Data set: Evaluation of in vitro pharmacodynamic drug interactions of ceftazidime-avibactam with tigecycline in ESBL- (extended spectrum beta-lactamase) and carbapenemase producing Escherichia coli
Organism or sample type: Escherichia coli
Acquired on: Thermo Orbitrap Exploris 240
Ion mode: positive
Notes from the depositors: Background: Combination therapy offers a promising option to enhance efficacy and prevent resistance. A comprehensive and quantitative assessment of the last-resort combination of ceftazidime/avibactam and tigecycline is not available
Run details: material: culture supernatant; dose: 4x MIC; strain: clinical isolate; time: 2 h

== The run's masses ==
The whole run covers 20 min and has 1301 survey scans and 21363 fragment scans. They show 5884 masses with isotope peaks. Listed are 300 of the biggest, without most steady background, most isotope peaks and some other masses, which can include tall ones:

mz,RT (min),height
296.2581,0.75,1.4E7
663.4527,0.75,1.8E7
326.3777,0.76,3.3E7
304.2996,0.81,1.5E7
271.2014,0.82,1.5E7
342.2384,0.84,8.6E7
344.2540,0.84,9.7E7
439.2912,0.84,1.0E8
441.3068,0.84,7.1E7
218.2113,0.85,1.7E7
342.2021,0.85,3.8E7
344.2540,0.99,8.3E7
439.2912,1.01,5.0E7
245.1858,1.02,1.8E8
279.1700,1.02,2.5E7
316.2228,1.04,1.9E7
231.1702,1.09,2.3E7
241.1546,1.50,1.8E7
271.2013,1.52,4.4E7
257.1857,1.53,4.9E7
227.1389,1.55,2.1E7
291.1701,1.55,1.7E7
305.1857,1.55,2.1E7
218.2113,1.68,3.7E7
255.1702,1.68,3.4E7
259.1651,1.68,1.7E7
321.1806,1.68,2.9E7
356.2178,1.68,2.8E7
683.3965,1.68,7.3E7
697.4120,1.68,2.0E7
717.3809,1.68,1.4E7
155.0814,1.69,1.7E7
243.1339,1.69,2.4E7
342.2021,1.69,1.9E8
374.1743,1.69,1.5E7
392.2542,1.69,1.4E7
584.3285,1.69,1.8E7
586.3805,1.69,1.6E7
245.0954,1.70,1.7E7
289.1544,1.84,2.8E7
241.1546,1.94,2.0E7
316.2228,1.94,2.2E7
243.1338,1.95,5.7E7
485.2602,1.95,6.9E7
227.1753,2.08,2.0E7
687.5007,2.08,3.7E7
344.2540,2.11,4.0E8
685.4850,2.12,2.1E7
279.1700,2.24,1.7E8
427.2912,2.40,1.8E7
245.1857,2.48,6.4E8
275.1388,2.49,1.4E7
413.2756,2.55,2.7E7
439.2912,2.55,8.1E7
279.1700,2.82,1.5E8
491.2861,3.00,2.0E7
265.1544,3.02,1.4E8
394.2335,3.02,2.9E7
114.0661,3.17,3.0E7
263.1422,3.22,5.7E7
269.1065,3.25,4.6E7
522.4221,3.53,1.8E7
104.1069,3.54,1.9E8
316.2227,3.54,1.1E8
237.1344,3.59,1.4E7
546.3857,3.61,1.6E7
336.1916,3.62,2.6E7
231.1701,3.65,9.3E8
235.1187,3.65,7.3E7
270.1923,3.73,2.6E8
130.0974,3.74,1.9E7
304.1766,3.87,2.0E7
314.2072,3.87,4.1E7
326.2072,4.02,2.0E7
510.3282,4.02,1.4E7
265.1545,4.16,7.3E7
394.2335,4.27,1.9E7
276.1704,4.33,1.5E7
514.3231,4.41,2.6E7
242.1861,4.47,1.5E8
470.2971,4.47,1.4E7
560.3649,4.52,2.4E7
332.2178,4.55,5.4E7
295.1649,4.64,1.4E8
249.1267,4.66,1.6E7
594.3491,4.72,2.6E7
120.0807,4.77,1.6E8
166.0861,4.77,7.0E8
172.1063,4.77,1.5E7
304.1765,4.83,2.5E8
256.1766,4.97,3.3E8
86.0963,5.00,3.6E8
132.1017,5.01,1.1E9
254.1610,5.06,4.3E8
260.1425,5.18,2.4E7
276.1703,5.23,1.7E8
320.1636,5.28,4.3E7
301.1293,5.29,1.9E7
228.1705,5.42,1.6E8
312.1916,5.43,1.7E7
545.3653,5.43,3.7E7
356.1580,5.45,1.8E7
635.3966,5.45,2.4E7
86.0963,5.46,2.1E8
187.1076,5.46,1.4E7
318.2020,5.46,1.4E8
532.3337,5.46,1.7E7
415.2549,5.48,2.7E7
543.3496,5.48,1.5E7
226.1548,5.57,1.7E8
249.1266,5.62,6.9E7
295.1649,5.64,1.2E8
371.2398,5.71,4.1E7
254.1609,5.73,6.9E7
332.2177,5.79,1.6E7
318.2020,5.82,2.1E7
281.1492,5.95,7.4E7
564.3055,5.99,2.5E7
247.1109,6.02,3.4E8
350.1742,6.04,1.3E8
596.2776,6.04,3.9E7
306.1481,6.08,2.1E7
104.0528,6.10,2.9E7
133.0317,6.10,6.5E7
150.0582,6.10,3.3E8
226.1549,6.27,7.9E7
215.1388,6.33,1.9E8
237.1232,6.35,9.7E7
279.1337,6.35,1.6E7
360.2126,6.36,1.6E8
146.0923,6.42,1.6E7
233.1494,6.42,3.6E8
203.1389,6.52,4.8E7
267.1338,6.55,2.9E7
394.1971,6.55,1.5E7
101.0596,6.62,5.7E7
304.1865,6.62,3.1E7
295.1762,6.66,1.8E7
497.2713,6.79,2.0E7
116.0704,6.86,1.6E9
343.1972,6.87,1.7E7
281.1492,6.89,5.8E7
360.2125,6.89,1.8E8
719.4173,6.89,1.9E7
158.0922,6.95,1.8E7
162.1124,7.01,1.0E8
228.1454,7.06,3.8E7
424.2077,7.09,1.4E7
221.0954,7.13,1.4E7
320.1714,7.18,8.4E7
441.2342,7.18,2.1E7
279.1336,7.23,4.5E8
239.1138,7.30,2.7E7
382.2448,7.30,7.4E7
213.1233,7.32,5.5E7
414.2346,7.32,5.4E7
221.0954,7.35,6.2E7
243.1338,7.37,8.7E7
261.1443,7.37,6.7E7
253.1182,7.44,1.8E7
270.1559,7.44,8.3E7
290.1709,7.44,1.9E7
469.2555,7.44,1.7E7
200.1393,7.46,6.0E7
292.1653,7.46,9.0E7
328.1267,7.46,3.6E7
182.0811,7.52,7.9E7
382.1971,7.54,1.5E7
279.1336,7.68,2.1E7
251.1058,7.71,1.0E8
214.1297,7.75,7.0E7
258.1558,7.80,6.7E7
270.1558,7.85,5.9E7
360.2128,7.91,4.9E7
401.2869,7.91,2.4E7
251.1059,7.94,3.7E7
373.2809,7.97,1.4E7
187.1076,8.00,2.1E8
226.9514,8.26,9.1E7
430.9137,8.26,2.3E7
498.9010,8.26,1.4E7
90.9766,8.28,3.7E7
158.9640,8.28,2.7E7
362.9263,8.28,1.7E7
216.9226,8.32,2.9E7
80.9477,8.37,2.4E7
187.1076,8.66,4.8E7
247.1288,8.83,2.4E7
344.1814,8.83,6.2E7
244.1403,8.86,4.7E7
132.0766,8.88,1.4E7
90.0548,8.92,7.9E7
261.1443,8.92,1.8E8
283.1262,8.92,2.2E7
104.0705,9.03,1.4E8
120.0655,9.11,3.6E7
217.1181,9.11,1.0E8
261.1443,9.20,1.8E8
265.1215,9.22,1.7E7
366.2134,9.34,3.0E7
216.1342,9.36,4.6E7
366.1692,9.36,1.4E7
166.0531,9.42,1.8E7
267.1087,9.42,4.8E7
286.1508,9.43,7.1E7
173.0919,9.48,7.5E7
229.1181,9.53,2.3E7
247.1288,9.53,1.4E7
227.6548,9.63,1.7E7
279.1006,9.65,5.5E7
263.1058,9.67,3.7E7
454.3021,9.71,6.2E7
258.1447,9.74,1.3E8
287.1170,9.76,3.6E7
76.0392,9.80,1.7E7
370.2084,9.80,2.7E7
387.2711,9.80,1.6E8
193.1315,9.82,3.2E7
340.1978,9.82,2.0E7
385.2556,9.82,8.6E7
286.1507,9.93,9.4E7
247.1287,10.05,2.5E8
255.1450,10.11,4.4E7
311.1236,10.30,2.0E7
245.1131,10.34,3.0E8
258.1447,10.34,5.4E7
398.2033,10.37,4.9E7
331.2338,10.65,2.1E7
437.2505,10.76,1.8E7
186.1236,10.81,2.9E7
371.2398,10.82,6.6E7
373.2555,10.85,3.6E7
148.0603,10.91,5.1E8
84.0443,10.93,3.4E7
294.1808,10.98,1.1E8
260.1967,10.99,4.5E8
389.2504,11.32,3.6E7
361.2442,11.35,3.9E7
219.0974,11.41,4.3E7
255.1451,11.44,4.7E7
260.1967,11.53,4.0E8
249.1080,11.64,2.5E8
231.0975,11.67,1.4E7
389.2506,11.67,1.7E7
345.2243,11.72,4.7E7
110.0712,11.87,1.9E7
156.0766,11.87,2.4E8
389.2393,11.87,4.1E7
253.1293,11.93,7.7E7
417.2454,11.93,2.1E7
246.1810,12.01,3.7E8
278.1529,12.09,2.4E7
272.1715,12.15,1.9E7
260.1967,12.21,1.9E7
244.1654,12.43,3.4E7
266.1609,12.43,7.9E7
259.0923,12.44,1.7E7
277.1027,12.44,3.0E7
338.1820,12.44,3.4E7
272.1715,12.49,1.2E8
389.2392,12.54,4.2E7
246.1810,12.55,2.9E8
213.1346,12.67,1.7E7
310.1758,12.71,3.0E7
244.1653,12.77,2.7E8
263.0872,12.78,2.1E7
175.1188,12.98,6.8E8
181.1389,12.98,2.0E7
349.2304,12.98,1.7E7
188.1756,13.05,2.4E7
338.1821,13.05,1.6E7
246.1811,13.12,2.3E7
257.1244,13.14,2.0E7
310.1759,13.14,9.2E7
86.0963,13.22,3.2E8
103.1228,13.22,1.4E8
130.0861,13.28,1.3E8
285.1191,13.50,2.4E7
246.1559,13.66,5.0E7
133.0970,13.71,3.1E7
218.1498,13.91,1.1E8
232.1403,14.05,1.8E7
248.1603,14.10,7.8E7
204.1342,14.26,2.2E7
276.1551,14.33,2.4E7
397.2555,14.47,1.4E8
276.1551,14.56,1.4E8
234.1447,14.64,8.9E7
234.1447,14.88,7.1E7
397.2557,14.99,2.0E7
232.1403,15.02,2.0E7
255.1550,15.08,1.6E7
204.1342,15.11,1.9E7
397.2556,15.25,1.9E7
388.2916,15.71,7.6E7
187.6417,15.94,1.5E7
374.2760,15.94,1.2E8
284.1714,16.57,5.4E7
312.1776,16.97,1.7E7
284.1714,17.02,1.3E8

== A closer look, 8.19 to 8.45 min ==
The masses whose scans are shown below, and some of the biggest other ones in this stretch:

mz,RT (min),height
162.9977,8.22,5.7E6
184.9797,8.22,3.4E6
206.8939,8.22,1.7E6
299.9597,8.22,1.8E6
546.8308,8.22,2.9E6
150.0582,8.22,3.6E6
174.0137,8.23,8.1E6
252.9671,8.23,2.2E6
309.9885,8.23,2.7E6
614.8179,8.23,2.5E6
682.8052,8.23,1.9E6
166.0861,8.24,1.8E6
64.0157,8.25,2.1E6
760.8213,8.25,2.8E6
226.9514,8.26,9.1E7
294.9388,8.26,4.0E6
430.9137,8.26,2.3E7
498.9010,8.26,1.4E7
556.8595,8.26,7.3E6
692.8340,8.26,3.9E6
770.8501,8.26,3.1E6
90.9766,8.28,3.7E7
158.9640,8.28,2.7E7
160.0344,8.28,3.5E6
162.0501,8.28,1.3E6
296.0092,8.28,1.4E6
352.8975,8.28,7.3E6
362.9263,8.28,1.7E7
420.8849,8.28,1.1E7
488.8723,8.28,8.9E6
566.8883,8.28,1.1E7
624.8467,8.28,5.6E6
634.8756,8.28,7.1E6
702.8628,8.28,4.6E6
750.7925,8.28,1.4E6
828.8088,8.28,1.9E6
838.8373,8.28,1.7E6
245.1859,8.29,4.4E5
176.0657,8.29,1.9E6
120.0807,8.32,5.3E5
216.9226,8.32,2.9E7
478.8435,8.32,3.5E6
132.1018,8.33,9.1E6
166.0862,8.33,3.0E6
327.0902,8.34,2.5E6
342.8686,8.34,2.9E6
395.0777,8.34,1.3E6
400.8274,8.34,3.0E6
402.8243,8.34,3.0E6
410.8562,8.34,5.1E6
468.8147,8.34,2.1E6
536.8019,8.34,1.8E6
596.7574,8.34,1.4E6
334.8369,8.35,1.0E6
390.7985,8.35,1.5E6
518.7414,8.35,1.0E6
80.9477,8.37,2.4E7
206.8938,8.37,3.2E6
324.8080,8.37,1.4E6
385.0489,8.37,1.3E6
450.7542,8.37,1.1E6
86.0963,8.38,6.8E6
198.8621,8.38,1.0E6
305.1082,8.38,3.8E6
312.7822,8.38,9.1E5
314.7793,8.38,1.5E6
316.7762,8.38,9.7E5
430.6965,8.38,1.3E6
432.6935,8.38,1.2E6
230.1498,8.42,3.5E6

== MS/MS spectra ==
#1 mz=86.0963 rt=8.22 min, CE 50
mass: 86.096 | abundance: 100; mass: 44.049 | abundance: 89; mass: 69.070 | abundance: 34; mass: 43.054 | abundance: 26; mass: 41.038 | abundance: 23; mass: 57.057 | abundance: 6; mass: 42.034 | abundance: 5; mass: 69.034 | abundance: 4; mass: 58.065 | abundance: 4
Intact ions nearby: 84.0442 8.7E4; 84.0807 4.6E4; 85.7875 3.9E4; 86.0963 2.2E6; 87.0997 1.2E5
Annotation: Fragments: 69.070 C5H9+, 44.049 C2H6N+, 43.054 C3H7+, 41.038 C3H5+. The ion is C5H12N+.

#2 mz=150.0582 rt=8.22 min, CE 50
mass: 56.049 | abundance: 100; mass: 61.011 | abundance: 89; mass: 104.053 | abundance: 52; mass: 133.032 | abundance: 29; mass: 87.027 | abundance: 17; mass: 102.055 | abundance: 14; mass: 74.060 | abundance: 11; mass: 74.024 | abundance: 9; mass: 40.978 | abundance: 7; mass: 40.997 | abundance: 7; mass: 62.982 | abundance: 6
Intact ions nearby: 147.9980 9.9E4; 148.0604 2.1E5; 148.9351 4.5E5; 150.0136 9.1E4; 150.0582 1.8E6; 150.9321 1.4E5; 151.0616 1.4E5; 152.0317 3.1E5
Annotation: Assigned ions: 61.011 C2H5S+, 56.049 C3H6N+. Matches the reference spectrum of Methionine. Formula C5H11NO2S, ion [M+H]+, structure CSCCC(N)C(=O)O. A positional isomer or stereoisomer could give the same spectrum. Compound class: Carboxylic acids and derivatives.

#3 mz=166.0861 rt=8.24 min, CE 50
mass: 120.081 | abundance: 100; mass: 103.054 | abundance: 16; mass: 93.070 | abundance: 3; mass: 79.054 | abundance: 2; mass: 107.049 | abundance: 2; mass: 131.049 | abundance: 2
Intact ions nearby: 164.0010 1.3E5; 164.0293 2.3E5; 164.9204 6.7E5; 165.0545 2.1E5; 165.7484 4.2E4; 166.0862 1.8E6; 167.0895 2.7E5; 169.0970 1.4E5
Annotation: The precursor loses CH2O2 (formic acid (or H2O + CO)) to 120.081. Marker ions: 120.081 phenylalanine immonium. Phenylalanine, C9H11NO2, [M+H]+, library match (level 2). SMILES NC(Cc1ccccc1)C(=O)O. Compound class: Organic acids and derivatives > Carboxylic acids and derivatives.

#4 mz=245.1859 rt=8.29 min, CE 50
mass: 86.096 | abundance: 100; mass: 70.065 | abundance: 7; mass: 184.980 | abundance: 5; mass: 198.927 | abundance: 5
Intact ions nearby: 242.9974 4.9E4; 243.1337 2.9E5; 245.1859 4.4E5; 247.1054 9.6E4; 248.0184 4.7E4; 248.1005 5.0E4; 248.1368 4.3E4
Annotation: Assigned ions: 86.096 C5H12N+, 70.065 C4H8N+. The ion is C12H25N2O3+. Class: Carboxylic acids and derivatives.

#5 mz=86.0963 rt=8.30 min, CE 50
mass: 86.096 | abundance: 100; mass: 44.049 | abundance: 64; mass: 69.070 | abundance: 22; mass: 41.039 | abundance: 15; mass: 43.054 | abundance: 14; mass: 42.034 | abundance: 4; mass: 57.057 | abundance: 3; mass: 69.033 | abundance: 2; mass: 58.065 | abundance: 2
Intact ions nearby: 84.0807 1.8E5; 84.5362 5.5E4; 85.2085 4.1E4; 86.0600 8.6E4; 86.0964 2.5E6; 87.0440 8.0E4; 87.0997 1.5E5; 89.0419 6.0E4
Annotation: Fragment formulas: 69.070 C5H9+, 44.049 C2H6N+, 41.039 C3H5+. The ion is C5H12N+. May be an in-source fragment.

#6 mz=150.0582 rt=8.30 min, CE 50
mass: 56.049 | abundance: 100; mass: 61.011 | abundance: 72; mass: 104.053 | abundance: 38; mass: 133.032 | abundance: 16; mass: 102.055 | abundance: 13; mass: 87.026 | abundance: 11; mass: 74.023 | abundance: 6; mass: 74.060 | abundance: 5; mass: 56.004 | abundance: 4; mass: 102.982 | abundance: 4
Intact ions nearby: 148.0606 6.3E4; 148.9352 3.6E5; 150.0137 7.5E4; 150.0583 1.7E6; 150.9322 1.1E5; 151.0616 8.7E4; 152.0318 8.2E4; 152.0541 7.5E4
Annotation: Assigned ions: 133.032 C5H9O2S+, 104.053 C4H10NS+, 61.011 C2H5S+, 56.049 C3H6N+. C5H11NO2S, seen as [M+H]+. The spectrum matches Methionine, CSCCC(N)C(=O)O (MSI level 2). Class: Organic acids and derivatives / Carboxylic acids and derivatives.

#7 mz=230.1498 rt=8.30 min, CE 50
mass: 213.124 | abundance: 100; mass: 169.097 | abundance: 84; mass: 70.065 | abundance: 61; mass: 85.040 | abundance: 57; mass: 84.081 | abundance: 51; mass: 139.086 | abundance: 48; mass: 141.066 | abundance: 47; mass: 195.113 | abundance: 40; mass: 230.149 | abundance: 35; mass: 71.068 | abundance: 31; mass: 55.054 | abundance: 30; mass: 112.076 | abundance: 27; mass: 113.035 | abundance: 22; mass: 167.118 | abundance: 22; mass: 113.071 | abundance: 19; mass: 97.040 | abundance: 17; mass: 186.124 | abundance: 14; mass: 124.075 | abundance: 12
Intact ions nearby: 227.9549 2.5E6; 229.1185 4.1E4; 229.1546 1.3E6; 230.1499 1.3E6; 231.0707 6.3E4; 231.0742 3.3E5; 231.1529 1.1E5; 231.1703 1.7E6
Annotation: Peaks explained: 213.124 C10H17N2O3+, 169.097 C8H13N2O2+. C10H20N3O3+; most likely C10H19N3O3 as [M+H]+. No structure assigned.
Possible structures for C10H19N3O3 [M+H]+ (probability): CC(O)C1NC(=O)C(CCCCN)NC1=O (in silico): 13% | not listed: 87%

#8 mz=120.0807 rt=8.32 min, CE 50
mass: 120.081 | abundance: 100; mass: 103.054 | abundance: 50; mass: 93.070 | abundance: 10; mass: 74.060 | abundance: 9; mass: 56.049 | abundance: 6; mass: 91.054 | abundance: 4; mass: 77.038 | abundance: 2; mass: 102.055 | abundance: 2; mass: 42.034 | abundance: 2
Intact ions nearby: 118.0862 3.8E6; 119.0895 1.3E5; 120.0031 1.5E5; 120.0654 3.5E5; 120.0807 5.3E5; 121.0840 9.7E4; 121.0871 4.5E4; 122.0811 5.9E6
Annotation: Fragment formulas: 103.054 C8H7+, 93.070 C7H9+, 56.049 C3H6N+. The ion is C8H10N+. May be an in-source fragment.

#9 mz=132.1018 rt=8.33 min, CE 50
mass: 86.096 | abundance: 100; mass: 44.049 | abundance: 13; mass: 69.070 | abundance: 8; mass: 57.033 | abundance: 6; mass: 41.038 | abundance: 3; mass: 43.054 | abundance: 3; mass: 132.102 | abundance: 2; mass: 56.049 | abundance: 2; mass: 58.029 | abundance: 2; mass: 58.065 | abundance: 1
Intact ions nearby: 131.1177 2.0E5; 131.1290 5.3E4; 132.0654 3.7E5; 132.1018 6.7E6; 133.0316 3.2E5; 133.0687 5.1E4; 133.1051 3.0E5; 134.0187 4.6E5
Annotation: Losses: CH2O2 (formic acid (or H2O + CO)) to 86.096, C4H8O2 (C4H8O2) to 44.049. Characteristic ions: 86.096 leucine/isoleucine immonium. Formula C6H13NO2, ion [M+H]+. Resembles Leucine (CC(C)CC(N)C(=O)O) but not peak for peak; possibly an isomer. The spectrum does not separate it from Norleucine (CCCCC(N)C(=O)O). Belongs to Organic acids and derivatives > Carboxylic acids and derivatives.

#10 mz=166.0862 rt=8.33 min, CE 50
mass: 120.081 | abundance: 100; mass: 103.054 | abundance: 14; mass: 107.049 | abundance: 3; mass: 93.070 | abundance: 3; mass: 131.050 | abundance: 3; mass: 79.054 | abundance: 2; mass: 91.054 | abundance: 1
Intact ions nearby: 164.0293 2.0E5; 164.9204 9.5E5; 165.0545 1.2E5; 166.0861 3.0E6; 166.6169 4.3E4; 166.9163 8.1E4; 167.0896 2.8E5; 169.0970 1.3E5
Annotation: Fragments: 120.081 C8H10N+, 107.049 C7H7O+, 103.054 C8H7+, 93.070 C7H9+. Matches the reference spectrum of Phenylalanine. Formula C9H11NO2, ion [M+H]+, structure NC(Cc1ccccc1)C(=O)O. Class: Organic acids and derivatives > Carboxylic acids and derivatives.

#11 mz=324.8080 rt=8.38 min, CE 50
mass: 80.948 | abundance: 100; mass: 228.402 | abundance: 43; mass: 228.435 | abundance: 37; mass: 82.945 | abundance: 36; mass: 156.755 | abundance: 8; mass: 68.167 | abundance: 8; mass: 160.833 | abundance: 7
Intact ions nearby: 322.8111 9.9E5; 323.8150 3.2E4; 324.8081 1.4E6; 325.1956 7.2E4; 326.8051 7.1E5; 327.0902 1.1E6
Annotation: Reads as inorganic or metal-containing ion. This scan alone may not settle the call.

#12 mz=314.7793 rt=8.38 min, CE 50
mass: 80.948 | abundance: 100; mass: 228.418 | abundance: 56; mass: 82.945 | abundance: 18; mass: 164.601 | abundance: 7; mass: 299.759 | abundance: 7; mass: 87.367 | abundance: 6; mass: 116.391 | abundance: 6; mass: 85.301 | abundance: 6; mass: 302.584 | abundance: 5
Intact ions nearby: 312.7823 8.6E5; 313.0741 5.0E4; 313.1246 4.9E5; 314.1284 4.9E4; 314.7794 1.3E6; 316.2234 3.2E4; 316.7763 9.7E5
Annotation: Reads as inorganic or metal-containing ion. This scan alone may not settle the call.

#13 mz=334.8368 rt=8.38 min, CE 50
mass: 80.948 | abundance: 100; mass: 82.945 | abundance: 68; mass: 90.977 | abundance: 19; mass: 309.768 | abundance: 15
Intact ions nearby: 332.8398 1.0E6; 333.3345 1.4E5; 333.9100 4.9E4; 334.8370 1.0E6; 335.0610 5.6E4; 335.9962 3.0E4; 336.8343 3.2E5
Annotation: Reads as inorganic or metal-containing ion. This scan alone may not settle the call.

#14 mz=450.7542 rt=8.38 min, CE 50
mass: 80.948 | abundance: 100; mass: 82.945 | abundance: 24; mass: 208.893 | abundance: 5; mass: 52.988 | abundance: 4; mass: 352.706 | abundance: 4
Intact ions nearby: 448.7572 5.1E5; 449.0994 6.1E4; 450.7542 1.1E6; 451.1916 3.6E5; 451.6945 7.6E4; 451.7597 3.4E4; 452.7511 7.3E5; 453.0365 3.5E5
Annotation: Reads as inorganic or metal-containing ion.

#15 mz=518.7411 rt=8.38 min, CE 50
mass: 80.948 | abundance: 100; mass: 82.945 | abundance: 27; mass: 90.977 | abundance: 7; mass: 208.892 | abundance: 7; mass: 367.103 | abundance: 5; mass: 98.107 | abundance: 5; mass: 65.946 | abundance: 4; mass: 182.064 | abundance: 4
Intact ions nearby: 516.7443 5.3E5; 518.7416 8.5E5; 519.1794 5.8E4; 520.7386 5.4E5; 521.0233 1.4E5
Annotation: Reads as inorganic or metal-containing ion.

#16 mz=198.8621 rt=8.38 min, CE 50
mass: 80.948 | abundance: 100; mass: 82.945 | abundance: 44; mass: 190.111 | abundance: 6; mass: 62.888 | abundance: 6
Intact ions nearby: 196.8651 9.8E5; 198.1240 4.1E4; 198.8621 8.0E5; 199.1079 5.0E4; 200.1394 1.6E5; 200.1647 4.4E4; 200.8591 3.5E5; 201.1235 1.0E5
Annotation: Reads as inorganic or metal-containing ion. This scan alone may not settle the call.

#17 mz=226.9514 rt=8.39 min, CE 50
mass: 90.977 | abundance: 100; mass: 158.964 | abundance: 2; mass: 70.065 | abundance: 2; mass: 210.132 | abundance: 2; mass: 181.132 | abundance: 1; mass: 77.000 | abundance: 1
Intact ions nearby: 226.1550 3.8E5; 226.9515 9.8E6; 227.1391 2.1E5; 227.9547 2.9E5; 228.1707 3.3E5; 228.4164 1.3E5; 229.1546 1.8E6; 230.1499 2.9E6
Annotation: Reads as salt cluster ion.

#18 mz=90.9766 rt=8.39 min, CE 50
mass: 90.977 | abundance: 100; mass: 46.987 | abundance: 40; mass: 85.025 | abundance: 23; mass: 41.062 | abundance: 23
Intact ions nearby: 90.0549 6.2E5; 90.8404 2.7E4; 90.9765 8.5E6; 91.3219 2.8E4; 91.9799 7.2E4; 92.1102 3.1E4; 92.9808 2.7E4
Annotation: Reads as salt cluster ion. This scan alone may not settle the call.

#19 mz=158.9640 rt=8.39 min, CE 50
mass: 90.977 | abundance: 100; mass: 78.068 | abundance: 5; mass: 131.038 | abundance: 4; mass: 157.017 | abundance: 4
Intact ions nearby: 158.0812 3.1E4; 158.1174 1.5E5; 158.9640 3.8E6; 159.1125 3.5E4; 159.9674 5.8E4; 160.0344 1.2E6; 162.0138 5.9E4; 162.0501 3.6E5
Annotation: Reads as salt cluster ion.

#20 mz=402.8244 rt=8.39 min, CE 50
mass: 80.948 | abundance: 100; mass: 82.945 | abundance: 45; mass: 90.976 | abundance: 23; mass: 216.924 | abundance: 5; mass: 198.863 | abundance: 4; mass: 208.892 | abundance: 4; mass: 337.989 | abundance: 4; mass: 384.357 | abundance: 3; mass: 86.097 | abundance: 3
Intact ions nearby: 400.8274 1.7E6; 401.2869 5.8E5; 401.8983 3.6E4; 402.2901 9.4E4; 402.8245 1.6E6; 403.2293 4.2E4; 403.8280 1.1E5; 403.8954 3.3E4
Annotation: Reads as inorganic or metal-containing ion.

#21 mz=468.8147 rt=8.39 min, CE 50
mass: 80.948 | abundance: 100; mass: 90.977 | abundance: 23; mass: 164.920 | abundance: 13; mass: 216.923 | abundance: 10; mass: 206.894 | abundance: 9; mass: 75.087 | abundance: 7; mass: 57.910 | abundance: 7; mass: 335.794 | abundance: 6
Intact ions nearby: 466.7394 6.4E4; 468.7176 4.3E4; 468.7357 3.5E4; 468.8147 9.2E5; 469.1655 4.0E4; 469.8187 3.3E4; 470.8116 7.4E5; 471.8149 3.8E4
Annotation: Reads as inorganic or metal-containing ion.

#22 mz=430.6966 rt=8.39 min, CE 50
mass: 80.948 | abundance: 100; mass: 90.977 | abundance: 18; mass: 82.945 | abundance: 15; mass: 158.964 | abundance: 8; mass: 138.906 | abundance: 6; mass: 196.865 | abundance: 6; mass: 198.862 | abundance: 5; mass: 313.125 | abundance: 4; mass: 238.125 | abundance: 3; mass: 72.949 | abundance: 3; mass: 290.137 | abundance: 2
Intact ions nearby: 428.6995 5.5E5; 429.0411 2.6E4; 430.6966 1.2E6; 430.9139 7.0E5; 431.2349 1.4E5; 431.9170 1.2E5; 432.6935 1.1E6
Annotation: Reads as inorganic or metal-containing ion.

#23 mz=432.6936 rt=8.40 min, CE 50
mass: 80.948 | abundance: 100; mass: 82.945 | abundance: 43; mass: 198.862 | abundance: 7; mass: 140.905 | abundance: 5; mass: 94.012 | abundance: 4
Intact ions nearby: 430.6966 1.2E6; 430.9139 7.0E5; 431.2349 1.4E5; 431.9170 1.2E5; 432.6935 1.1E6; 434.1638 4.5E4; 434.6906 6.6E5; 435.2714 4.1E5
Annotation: Reads as inorganic or metal-containing ion. This scan alone may not settle the call.

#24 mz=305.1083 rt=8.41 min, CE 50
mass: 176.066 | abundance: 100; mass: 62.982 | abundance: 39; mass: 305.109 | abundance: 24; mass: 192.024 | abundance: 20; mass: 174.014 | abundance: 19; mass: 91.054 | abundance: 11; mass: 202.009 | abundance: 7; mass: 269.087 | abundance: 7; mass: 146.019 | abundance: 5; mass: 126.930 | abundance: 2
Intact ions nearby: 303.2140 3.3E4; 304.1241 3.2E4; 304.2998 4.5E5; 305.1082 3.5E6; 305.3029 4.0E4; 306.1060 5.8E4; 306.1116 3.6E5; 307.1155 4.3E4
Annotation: Mass differences fit C5H7NO3 to 176.066. By mass alone: 91.054 C7H7+.

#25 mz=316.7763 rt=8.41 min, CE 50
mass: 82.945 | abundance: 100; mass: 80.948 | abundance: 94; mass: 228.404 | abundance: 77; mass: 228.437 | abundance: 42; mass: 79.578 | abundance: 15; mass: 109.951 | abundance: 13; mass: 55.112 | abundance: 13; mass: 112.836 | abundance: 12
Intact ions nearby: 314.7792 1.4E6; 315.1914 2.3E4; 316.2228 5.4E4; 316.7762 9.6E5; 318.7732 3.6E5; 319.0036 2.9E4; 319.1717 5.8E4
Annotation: Reads as inorganic or metal-containing ion. This scan alone may not settle the call.

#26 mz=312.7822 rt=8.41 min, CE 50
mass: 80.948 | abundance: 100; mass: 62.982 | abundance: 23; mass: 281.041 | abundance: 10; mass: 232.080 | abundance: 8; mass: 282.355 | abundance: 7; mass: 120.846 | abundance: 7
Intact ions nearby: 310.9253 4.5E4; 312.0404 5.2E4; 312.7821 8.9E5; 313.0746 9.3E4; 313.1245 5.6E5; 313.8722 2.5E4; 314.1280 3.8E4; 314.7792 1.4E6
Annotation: Probably not a sample metabolite as such: salt cluster ion, Cl5Na6+.

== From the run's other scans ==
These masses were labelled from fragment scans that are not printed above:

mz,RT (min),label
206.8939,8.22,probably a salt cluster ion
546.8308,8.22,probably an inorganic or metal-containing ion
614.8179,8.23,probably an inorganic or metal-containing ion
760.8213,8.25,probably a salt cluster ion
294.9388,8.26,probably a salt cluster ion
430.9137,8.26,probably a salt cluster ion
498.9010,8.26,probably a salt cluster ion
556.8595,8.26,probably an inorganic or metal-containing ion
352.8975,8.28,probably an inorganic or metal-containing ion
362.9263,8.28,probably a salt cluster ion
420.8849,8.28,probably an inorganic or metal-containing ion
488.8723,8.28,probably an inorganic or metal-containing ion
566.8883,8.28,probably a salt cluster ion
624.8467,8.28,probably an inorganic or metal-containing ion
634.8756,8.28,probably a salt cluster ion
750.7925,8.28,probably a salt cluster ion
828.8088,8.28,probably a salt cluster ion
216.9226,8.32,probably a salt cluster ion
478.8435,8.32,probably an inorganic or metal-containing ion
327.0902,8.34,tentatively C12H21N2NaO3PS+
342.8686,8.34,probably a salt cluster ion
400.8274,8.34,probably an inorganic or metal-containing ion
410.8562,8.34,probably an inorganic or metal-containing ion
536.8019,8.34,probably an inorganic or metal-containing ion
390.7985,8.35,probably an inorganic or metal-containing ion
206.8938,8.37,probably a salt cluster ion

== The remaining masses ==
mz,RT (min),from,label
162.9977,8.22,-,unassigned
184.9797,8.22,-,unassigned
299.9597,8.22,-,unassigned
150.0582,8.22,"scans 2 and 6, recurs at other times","putatively Methionine, C5H11NO2S [M+H]+ (perhaps background, or a peak's tail)"
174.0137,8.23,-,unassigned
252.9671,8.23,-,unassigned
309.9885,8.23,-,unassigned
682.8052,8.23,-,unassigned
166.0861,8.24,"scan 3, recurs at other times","putatively Phenylalanine, C9H11NO2 [M+H]+ (perhaps background, or a peak's tail)"
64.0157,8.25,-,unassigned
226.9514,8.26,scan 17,probably a salt cluster ion
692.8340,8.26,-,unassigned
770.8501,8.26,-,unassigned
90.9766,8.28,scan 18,probably a salt cluster ion
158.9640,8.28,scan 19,probably a salt cluster ion
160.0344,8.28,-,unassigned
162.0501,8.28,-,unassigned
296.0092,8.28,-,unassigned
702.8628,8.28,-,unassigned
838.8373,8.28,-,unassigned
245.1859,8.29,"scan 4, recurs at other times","C12H25N2O3+ (perhaps background, or a peak's tail)"
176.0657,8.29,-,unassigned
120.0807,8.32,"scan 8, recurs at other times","C8H10N+ (perhaps background, or a peak's tail)"
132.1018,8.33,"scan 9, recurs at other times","tentatively Leucine or an isomer, C6H13NO2 [M+H]+ (perhaps background, or a peak's tail)"
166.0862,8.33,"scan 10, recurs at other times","putatively Phenylalanine, C9H11NO2 [M+H]+ (perhaps background, or a peak's tail)"
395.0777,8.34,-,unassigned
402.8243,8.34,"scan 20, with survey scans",probably an isotope peak of 400.8274
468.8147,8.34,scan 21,probably an inorganic or metal-containing ion
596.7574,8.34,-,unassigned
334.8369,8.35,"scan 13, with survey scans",probably an isotope peak of 332.8398
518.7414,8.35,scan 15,probably an inorganic or metal-containing ion
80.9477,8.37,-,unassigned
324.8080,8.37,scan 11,probably an inorganic or metal-containing ion
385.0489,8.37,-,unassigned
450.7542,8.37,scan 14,probably an inorganic or metal-containing ion
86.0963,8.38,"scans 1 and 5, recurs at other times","C5H12N+ (perhaps background, or a peak's tail)"
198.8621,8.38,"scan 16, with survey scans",probably an isotope peak of 196.8650
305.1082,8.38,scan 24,unassigned
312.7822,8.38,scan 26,probably a salt cluster ion
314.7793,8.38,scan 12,probably an inorganic or metal-containing ion
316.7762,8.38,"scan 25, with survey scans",probably an isotope peak of 314.7793
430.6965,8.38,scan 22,probably an inorganic or metal-containing ion
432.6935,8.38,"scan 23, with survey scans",probably an isotope peak of 430.6965
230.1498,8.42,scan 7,probably C10H19N3O3 [M+H]+